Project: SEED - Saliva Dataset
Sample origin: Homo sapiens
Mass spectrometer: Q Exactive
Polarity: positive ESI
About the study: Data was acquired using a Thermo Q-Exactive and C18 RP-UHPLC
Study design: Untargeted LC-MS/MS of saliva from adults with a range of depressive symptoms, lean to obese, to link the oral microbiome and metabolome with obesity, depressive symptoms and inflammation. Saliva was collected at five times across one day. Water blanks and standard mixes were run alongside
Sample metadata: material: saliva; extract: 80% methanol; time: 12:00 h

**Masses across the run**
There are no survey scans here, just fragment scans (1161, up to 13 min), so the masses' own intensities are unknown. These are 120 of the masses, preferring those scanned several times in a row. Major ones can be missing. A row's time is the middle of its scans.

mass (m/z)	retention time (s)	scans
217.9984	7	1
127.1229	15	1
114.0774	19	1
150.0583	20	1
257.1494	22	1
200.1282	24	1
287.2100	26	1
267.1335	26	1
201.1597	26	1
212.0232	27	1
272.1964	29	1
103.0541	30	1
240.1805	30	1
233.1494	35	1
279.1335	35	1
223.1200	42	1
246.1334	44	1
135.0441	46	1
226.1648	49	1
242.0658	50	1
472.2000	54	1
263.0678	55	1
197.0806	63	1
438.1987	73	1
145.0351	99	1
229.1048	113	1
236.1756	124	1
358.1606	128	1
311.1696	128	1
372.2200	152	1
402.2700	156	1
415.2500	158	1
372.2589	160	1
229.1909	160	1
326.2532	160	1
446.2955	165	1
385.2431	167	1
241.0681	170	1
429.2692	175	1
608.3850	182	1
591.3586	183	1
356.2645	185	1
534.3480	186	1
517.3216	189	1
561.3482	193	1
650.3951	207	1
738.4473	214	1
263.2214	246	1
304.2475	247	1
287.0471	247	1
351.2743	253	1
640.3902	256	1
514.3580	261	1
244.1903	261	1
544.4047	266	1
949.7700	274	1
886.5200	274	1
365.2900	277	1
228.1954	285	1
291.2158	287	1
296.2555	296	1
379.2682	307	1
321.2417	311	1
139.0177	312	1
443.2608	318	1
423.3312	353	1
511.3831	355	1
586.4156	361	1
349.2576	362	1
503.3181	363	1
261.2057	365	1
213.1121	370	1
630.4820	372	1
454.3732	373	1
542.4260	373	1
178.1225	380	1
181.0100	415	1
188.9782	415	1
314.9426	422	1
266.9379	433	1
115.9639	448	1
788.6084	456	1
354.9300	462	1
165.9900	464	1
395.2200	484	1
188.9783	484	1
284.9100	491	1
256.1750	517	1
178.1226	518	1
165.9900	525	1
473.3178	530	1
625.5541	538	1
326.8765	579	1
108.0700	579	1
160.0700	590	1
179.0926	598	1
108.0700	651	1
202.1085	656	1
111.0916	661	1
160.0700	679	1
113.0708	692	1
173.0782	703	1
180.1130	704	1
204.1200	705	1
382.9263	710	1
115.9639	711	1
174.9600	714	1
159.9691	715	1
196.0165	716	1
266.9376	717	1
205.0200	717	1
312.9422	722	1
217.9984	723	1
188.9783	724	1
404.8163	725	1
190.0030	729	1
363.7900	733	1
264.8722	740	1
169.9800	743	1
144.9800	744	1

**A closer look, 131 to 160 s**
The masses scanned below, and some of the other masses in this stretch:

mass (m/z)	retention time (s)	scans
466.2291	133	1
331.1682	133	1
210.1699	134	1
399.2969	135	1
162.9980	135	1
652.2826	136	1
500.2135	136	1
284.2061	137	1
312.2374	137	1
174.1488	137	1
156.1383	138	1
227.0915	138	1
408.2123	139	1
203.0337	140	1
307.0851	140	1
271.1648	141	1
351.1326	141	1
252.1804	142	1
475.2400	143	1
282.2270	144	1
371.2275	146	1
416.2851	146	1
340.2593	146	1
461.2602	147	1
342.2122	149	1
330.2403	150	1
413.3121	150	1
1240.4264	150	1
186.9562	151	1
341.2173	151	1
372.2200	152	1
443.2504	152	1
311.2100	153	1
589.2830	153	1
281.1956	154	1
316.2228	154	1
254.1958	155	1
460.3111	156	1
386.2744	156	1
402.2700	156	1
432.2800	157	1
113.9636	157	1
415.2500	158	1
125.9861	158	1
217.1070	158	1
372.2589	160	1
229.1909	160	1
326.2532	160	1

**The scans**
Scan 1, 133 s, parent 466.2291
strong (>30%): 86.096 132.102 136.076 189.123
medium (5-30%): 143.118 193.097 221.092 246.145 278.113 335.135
[M+H]+ of C21H31N5O7; a weak lead is CC(C)CC(NC(=O)CNC(=O)CNC(=O)CNC(=O)C(N)Cc1ccc(O)cc1)C(=O)O or something close to it. Class: Polypeptides.
Possible structures for C21H31N5O7 [M+H]+ (probability): CC(C)CC(NC(=O)CNC(=O)CNC(=O)CNC(=O)C(N)Cc1ccc(O)cc1)C(=O)O (0.35) | other (0.65)
Assigned peaks: 335.135 C15H19N4O5+ | 278.113 C13H16N3O4+ | 246.145 C10H20N3O4+ | 221.092 C11H13N2O3+ | 193.097 C10H13N2O2+ | 189.123 C8H17N2O3+ | 143.118 C7H15N2O+ | 136.076 C8H10NO+ | 132.102 C6H14NO2+ | 86.096 C5H12N+

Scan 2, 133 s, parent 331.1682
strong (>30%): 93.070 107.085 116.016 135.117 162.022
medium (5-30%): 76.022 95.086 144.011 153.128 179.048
Composition C15H27N2O4S+; not identified further. Class: Carboxylic acids and derivatives.
Assigned peaks: 162.022 C5H8NO3S+ | 153.128 C10H17O+ | 144.011 C5H6NO2S+ | 135.117 C10H15+ | 116.016 C4H6NOS+ | 107.085 C8H11+ | 95.086 C7H11+ | 93.070 C7H9+ | 76.022 C2H6NS+

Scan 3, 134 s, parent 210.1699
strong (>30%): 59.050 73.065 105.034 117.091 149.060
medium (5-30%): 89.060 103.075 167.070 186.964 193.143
C9H24NO4+; most likely C9H20O4 as [M+NH4]+. No structure assigned. Class: Organooxygen compounds.
Possible structures for C9H20O4 [M+NH4]+ (probability): 1-[2-(2-ethoxyethoxy)ethoxy]-2-methoxyethane, CCOCCOCCOCCOC (0.11) | other (0.89)
Assigned peaks: 193.143 C9H21O4+ | 117.091 C6H13O2+ | 103.075 C5H11O2+ | 89.060 C4H9O2+ | 73.065 C4H9O+ | 59.050 C3H7O+

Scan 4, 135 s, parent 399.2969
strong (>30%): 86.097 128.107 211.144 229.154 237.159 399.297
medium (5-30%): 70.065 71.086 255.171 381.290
Fragments with one fitting formula: 128.107 C7H14NO+, 86.097 C5H12N+, 71.086 C5H11+, 70.065 C4H8N+. Tentative formulas, best first: C20H39N4O4+ 0.48. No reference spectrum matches.

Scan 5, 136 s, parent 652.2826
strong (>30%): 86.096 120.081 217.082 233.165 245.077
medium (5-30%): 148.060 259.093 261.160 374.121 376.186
C29H42N5O12+; most likely C29H41N5O12 as [M+H]+. No structure assigned.
Possible structures for C29H41N5O12 [M+H]+ (probability): CCC(C)C(NC(=O)C(N)Cc1ccccc1)C(=O)NC(CC(=O)O)C(=O)NC(CCC(=O)O)C(=O)NC(CCC(=O)O)C(=O)O (in silico) (0.15) | CC(C)CC(NC(=O)C(N)Cc1ccccc1)C(=O)NC(CC(=O)O)C(=O)NC(CCC(=O)O)C(=O)NC(CCC(=O)O)C(=O)O (in silico) (0.06) | other (0.79)
Assigned peaks: 376.186 C19H26N3O5+ | 261.160 C15H21N2O2+ | 259.093 C10H15N2O6+ | 245.077 C9H13N2O6+ | 233.165 C14H21N2O+ | 217.082 C8H13N2O5+ | 148.060 C5H10NO4+ | 120.081 C8H10N+ | 86.096 C5H12N+

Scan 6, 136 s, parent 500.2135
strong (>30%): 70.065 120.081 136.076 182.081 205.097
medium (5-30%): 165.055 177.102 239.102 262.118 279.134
C24H30N5O7+; most likely C24H29N5O7 as [M+H]+. No structure assigned. Class: Polypeptides.
Possible structures for C24H29N5O7 [M+H]+ (probability): NC(Cc1ccccc1)C(=O)NCC(=O)NCC(=O)NCC(=O)NC(Cc1ccc(O)cc1)C(=O)O (in silico) (0.24) | other (0.76)
Assigned peaks: 279.134 C14H19N2O4+ | 262.118 C13H16N3O3+ | 239.102 C11H15N2O4+ | 205.097 C11H13N2O2+ | 182.081 C9H12NO3+ | 177.102 C10H13N2O+ | 165.055 C9H9O3+ | 136.076 C8H10NO+ | 120.081 C8H10N+ | 70.065 C4H8N+

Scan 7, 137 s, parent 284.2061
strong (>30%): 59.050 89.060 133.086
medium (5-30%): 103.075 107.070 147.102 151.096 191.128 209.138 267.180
C12H30NO6+; most likely C12H26O6 as [M+NH4]+. No structure assigned. Class: Organooxygen compounds.
Possible structures for C12H26O6 [M+NH4]+ (probability): CC(CO)OCC(C)OCCOCCOCCO (in silico) (0.05) | CC(O)COC(C)COCCOCCOCCO (in silico) (0.05) | COCCOCCOCCOCCOC(C)CO (0.03) | other (0.87)
Assigned peaks: 267.180 C12H27O6+ | 209.138 C9H21O5+ | 191.128 C9H19O4+ | 151.096 C6H15O4+ | 147.102 C7H15O3+ | 133.086 C6H13O3+ | 107.070 C4H11O3+ | 103.075 C5H11O2+ | 89.060 C4H9O2+ | 59.050 C3H7O+

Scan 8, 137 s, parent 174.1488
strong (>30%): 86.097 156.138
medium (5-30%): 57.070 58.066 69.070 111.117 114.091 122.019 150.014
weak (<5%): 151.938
C9H20NO2+; most likely C9H19NO2 as [M+H]+. No structure assigned.
Assigned peaks: 156.138 C9H18NO+ | 114.091 C6H12NO+ | 111.117 C8H15+ | 86.097 C5H12N+ | 69.070 C5H9+ | 58.066 C3H8N+ | 57.070 C4H9+

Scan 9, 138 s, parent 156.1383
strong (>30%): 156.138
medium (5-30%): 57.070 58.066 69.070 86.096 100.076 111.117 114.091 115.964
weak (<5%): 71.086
Elutes with scan 8, and together they fit one molecule, C9H19NO2, as [M+H]+ there and [M+H-H2O]+ here. The ion is then C9H18NO+.
Assigned peaks: 156.138 C9H18NO+ (precursor) | 114.091 C6H12NO+ | 111.117 C8H15+ | 100.076 C5H10NO+ | 86.096 C5H12N+ | 71.086 C5H11+ | 69.070 C5H9+ | 58.066 C3H8N+ | 57.070 C4H9+

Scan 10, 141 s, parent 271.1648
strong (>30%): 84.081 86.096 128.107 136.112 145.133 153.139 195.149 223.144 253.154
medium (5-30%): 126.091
C13H23N2O4+; most likely C13H22N2O4 as [M+H]+. No structure assigned.
Assigned peaks: 253.154 C13H21N2O3+ | 223.144 C12H19N2O2+ | 195.149 C11H19N2O+ | 153.139 C9H17N2+ | 145.133 C7H17N2O+ | 136.112 C9H14N+ | 128.107 C7H14NO+ | 126.091 C7H12NO+ | 86.096 C5H12N+ | 84.081 C5H10N+

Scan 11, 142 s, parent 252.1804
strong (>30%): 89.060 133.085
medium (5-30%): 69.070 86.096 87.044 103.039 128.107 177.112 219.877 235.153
Composition C11H26NO5+; not identified further.
Assigned peaks: 235.153 C11H23O5+ | 177.112 C8H17O4+ | 133.085 C6H13O3+ | 103.039 C4H7O3+ | 89.060 C4H9O2+ | 87.044 C4H7O2+ | 69.070 C5H9+

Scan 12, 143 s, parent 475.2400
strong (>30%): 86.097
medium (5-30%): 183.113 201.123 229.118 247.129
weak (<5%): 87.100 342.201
Fragments with one fitting formula: 86.097 C5H12N+. Tentative formulas, best first: C20H35N4O9+ 0.17. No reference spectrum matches.

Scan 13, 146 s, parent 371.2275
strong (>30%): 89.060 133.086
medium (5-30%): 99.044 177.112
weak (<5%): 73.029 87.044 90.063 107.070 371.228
Octaethylene glycol, OCCOCCOCCOCCOCCOCCOCCOCCO; C16H34O9, [M+H]+. No standard was run.
Possible structures for C16H34O9 [M+H]+ (probability): Octaethylene glycol, OCCOCCOCCOCCOCCOCCOCCOCCO (0.91) | other (0.09)
Assigned peaks: 371.228 C16H35O9+ (precursor) | 177.112 C8H17O4+ | 133.086 C6H13O3+ | 99.044 C5H7O2+ | 89.060 C4H9O2+

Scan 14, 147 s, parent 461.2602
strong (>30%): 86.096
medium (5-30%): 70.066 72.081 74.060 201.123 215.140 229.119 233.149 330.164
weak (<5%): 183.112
C20H37N4O8+; most likely C20H36N4O8 as [M+H]+. No structure assigned.
Possible structures for C20H36N4O8 [M+H]+ (probability): CC(C)CC(NC(=O)C(NC(=O)C(NC(=O)C(N)CCC(=O)O)C(C)C)C(C)O)C(=O)O (in silico) (0.08) | CCC(C)C(NC(=O)C(NC(=O)C(NC(=O)C(N)CCC(=O)O)C(C)C)C(C)O)C(=O)O (in silico) (0.03) | other (0.89)
Assigned peaks: 233.149 C10H21N2O4+ | 229.119 C10H17N2O4+ | 215.140 C10H19N2O3+ | 201.123 C9H17N2O3+ | 86.096 C5H12N+ | 74.060 C3H8NO+ | 72.081 C4H10N+ | 70.066 C4H8N+

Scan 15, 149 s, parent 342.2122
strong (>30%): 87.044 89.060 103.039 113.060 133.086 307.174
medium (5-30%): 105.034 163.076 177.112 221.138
C14H32NO8+; most likely C14H28O8 as [M+NH4]+. No structure assigned. Class: Organooxygen compounds.
Assigned peaks: 307.174 C14H27O7+ | 221.138 C10H21O5+ | 177.112 C8H17O4+ | 163.076 C10H11O2+ | 133.086 C6H13O3+ | 113.060 C6H9O2+ | 105.034 C7H5O+ | 103.039 C4H7O3+ | 89.060 C4H9O2+ | 87.044 C4H7O2+

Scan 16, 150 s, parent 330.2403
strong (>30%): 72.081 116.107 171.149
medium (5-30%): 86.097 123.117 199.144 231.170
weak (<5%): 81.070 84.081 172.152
Best ion formula, uncertain: C16H32N3O4+. A better scan would help confirm this.
Possible structures for C16H31N3O4 [M+H]+ (probability): Val-Val-Ile, CCC(C)C(NC(=O)C(NC(=O)C(N)C(C)C)C(C)C)C(=O)O (0.11) | Val-Ile-Val, CCC(C)C(NC(=O)C(N)C(C)C)C(=O)NC(C(=O)O)C(C)C (0.07) | other (0.82)
Assigned peaks: 231.170 C11H23N2O3+ | 199.144 C10H19N2O2+ | 171.149 C9H19N2O+ | 123.117 C9H15+ | 116.107 C6H14NO+ | 86.097 C5H12N+ | 72.081 C4H10N+

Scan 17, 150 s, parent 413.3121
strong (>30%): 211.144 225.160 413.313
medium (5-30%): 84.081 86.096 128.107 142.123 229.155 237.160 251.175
C21H41N4O4+; most likely C21H40N4O4 as [M+H]+. No structure assigned.
Possible structures for C21H40N4O4 [M+H]+ (probability): CC(C)CC1CNCC(C(=O)NC(C(=O)NC(CCN)C(=O)C(C)C)C(C)O)C1 (0.14) | CC(C)CN1CCCC(C(=O)NC(C(=O)NC(CCN)C(=O)C(C)C)C(C)O)C1 (0.04) | other (0.82)
Assigned peaks: 413.313 C21H41N4O4+ (precursor) | 251.175 C14H23N2O2+ | 237.160 C13H21N2O2+ | 229.155 C11H21N2O3+ | 225.160 C12H21N2O2+ | 211.144 C11H19N2O2+ | 142.123 C8H16NO+ | 128.107 C7H14NO+ | 86.096 C5H12N+ | 84.081 C5H10N+

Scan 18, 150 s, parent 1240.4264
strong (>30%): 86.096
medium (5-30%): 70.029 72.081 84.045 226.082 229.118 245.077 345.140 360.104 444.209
Fragments with one fitting formula: 86.096 C5H12N+, 84.045 C4H6NO+, 72.081 C4H10N+, 70.029 C3H4NO+. Formula: undetermined. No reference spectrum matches.

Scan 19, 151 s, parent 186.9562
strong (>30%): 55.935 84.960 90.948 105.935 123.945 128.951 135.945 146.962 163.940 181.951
Reads as inorganic or metal-containing ion.

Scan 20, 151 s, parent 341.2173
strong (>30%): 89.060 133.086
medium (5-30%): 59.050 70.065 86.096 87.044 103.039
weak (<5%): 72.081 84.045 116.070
Tentative formulas, best first: C16H29N4O4+ 0.52. Top candidate: [M+H]+ of C16H28N4O4. Under C16H29N4O4+: peaks explained: 116.070 C5H10NO2+, 103.039 C4H7O3+, 87.044 C4H7O2+, 86.096 C5H12N+, 70.065 C4H8N+, 59.050 C3H7O+. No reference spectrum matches.

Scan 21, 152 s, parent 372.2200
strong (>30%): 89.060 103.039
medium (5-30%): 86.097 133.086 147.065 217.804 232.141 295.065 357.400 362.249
Tentative formulas, best first: C19H34NO4S+ 0.86. Top candidate: [M+H]+ of C19H33NO4S. Under C19H34NO4S+: peaks explained: 147.065 C6H11O4+, 103.039 C4H7O3+, 86.097 C5H12N+. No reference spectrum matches.

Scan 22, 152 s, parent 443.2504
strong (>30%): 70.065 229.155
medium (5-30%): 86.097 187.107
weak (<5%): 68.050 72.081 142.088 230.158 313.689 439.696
C20H35N4O7+; most likely C20H34N4O7 as [M+H]+. No structure assigned.
Possible structures for C20H34N4O7 [M+H]+ (probability): CC(C)CC(NC(=O)C1CCCN1C(=O)C(NC(=O)C(N)CC(=O)O)C(C)C)C(=O)O (in silico) (0.07) | CCC(C)C(NC(=O)C1CCCN1C(=O)C(NC(=O)C(N)CC(=O)O)C(C)C)C(=O)O (in silico) (0.04) | other (0.89)
Assigned peaks: 229.155 C11H21N2O3+ | 187.107 C8H15N2O3+ | 86.097 C5H12N+ | 70.065 C4H8N+

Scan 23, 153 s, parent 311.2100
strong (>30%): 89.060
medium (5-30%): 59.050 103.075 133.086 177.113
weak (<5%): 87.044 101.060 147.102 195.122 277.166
Fragments with one fitting formula: 133.086 C6H13O3+, 103.075 C5H11O2+, 89.060 C4H9O2+, 59.050 C3H7O+. Formula: undetermined. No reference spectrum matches.

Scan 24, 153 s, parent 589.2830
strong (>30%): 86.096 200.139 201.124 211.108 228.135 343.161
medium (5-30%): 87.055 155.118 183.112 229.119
C24H41N6O11+; most likely C24H40N6O11 as [M+H]+. No structure assigned. A better scan would help confirm this.
Assigned peaks: 228.135 C10H18N3O3+ | 211.108 C10H15N2O3+ | 201.124 C9H17N2O3+ | 200.139 C9H18N3O2+ | 183.112 C9H15N2O2+ | 155.118 C8H15N2O+ | 87.055 C3H7N2O+ | 86.096 C5H12N+

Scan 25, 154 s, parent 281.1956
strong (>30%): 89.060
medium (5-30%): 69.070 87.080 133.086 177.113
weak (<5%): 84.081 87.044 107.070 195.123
C13H29O6+; most likely C13H28O6 as [M+H]+. No structure assigned.
Possible structures for C13H28O6 [M+H]+ (probability): CCCC(O)COCCOCCOCCOCCO (0.08) | CC(C)C(O)COCCOCCOCCOCCO (0.04) | other (0.88)
Assigned peaks: 177.113 C8H17O4+ | 133.086 C6H13O3+ | 89.060 C4H9O2+ | 87.080 C5H11O+ | 69.070 C5H9+

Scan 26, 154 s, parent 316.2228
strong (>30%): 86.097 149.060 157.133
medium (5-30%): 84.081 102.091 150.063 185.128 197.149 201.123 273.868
C15H30N3O4+; most likely C15H29N3O4 as [M+H]+. No structure assigned.
Assigned peaks: 201.123 C9H17N2O3+ | 185.128 C9H17N2O2+ | 157.133 C8H17N2O+ | 149.060 C9H9O2+ | 102.091 C5H12NO+ | 86.097 C5H12N+ | 84.081 C5H10N+

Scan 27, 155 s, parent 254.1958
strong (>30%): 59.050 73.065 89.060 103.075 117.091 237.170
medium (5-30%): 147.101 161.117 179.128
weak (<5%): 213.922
C11H28NO5+; most likely C11H24O5 as [M+NH4]+. No structure assigned. Class: Organooxygen compounds.
Assigned peaks: 237.170 C11H25O5+ | 179.128 C8H19O4+ | 161.117 C8H17O3+ | 117.091 C6H13O2+ | 103.075 C5H11O2+ | 89.060 C4H9O2+ | 73.065 C4H9O+ | 59.050 C3H7O+

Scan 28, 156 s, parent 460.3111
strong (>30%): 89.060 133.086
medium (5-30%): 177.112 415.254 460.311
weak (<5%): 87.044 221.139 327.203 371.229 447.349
Tentatively PEG-10EO, CCOCCOCCOCCOCCOCCOCCOCCOCCOCCO (C20H42O10, [M+NH4]+). Class: Organooxygen compounds.
Possible structures for C20H42O10 [M+NH4]+ (probability): PEG-10EO, CCOCCOCCOCCOCCOCCOCCOCCOCCOCCO (0.55) | other (0.45)
Assigned peaks: 460.311 C20H46NO10+ (precursor) | 415.254 C18H39O10+ | 177.112 C8H17O4+ | 133.086 C6H13O3+ | 89.060 C4H9O2+ | 87.044 C4H7O2+

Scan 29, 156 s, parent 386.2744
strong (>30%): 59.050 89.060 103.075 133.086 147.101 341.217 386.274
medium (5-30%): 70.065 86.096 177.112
Best ion formula, uncertain: C17H40NO8+.
Assigned peaks: 386.274 C17H40NO8+ (precursor) | 341.217 C15H33O8+ | 177.112 C8H17O4+ | 147.101 C7H15O3+ | 133.086 C6H13O3+ | 103.075 C5H11O2+ | 89.060 C4H9O2+ | 59.050 C3H7O+

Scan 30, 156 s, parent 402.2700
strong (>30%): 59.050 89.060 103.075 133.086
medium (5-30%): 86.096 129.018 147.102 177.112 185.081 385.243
Tentatively COCCOCCOCCOCCOCCOCCOCCOCCO (C17H36O9, [M+NH4]+). Class: Organooxygen compounds.
Possible structures for C17H36O9 [M+NH4]+ (probability): COCCOCCOCCOCCOCCOCCOCCOCCO (0.68) | other (0.32)
Assigned peaks: 385.243 C17H37O9+ | 185.081 C9H13O4+ | 177.112 C8H17O4+ | 147.102 C7H15O3+ | 133.086 C6H13O3+ | 129.018 C5H5O4+ | 103.075 C5H11O2+ | 89.060 C4H9O2+ | 59.050 C3H7O+

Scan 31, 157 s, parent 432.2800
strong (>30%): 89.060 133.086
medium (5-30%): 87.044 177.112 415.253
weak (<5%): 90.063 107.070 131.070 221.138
Likely Nonaethylene glycol, OCCOCCOCCOCCOCCOCCOCCOCCOCCO (C18H38O10, [M+NH4]+). Class: Organooxygen compounds.
Possible structures for C18H38O10 [M+NH4]+ (probability): Nonaethylene glycol, OCCOCCOCCOCCOCCOCCOCCOCCOCCO (0.88) | other (0.12)
Assigned peaks: 415.253 C18H39O10+ | 177.112 C8H17O4+ | 133.086 C6H13O3+ | 89.060 C4H9O2+ | 87.044 C4H7O2+

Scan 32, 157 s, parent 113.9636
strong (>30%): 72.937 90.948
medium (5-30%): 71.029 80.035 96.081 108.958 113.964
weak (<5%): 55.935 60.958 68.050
Likely iron adduct ion: FeC2H4NO+.

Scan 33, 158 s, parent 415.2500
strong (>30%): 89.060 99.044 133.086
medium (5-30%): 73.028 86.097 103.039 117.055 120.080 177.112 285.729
Fragments with one fitting formula: 120.080 C8H10N+, 117.055 C5H9O3+, 103.039 C4H7O3+, 99.044 C5H7O2+, 89.060 C4H9O2+, 86.097 C5H12N+, 73.028 C3H5O2+. Formula: undetermined. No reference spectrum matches.

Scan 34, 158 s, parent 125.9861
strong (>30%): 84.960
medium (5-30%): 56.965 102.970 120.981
Likely calcium adduct ion: CaC3H4NO2+.

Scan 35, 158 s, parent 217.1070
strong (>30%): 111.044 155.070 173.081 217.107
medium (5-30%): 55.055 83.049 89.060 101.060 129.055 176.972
Tentatively Lactone G (AA-DEG), O=C1CCCCC(=O)OCCOCCO1 (C10H16O5, [M+H]+).
Possible structures for C10H16O5 [M+H]+ (probability): Lactone G (AA-DEG), O=C1CCCCC(=O)OCCOCCO1 (0.62) | other (0.38)
Assigned peaks: 217.107 C10H17O5+ (precursor) | 173.081 C8H13O4+ | 155.070 C8H11O3+ | 129.055 C6H9O3+ | 111.044 C6H7O2+ | 101.060 C5H9O2+ | 89.060 C4H9O2+ | 83.049 C5H7O+ | 55.055 C4H7+

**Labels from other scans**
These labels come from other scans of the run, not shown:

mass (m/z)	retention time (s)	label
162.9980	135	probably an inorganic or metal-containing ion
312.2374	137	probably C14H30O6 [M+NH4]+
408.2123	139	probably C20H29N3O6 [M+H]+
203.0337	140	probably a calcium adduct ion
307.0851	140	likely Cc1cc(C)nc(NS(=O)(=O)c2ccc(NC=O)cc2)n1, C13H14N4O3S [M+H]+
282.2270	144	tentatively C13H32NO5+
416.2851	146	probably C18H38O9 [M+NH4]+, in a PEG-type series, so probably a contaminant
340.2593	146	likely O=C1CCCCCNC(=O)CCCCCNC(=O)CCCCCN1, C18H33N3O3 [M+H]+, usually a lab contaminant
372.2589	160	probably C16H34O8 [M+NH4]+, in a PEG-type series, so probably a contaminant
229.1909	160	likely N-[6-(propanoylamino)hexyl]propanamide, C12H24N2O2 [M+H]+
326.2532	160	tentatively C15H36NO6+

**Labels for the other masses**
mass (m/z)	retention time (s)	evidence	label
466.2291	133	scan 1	tentatively CC(C)CC(NC(=O)CNC(=O)CNC(=O)CNC(=O)C(N)Cc1ccc(O)cc1)C(=O)O or an isomer, C21H31N5O7 [M+H]+
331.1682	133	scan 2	C15H27N2O4S+
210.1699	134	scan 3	probably C9H20O4 [M+NH4]+, in a PEG-type series, so probably a contaminant
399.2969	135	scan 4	not assigned
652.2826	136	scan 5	probably C29H41N5O12 [M+H]+
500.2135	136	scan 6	probably C24H29N5O7 [M+H]+
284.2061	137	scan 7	probably C12H26O6 [M+NH4]+
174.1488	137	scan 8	probably C9H19NO2 [M+H]+
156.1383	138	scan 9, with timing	probably [M+H-H2O]+ of the molecule that gives 174.1488 (C9H19NO2)
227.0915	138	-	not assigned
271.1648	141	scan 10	probably C13H22N2O4 [M+H]+
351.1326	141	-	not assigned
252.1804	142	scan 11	C11H26NO5+
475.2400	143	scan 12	not assigned
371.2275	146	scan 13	Octaethylene glycol, C16H34O9 [M+H]+, usually a lab contaminant
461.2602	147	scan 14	probably C20H36N4O8 [M+H]+
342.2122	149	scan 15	probably C14H28O8 [M+NH4]+
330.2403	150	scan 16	tentatively C16H32N3O4+
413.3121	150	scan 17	probably C21H40N4O4 [M+H]+
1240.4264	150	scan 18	not assigned
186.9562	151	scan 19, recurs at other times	probably an inorganic or metal-containing ion (perhaps background, or a peak's tail)
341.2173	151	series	likely an ethoxylated polymer, one of a series 44.026 Da apart in neutral mass
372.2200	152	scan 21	not assigned
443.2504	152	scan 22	probably C20H34N4O7 [M+H]+
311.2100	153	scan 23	not assigned
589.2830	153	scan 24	probably C24H40N6O11 [M+H]+
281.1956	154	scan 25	probably C13H28O6 [M+H]+
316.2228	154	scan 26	probably C15H29N3O4 [M+H]+
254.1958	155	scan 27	probably C11H24O5 [M+NH4]+, in a PEG-type series, so probably a contaminant
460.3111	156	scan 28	tentatively PEG-10EO, C20H42O10 [M+NH4]+, usually a lab contaminant
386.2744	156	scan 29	tentatively C17H40NO8+, in a PEG-type series, so probably a contaminant
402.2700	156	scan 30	tentatively COCCOCCOCCOCCOCCOCCOCCOCCO, C17H36O9 [M+NH4]+, usually a lab contaminant
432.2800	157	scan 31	likely Nonaethylene glycol, C18H38O10 [M+NH4]+, usually a lab contaminant
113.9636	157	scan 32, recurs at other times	probably an iron adduct ion (perhaps background, or a peak's tail)
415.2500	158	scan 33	not assigned
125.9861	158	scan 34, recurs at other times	probably a calcium adduct ion (perhaps background, or a peak's tail)
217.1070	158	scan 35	tentatively Lactone G (AA-DEG), C10H16O5 [M+H]+, usually a lab contaminant

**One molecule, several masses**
- At 137 s, 2 masses probably come from one molecule, C9H19NO2: 174.1488 [M+H]+ and 156.1383 [M+H-H2O]+.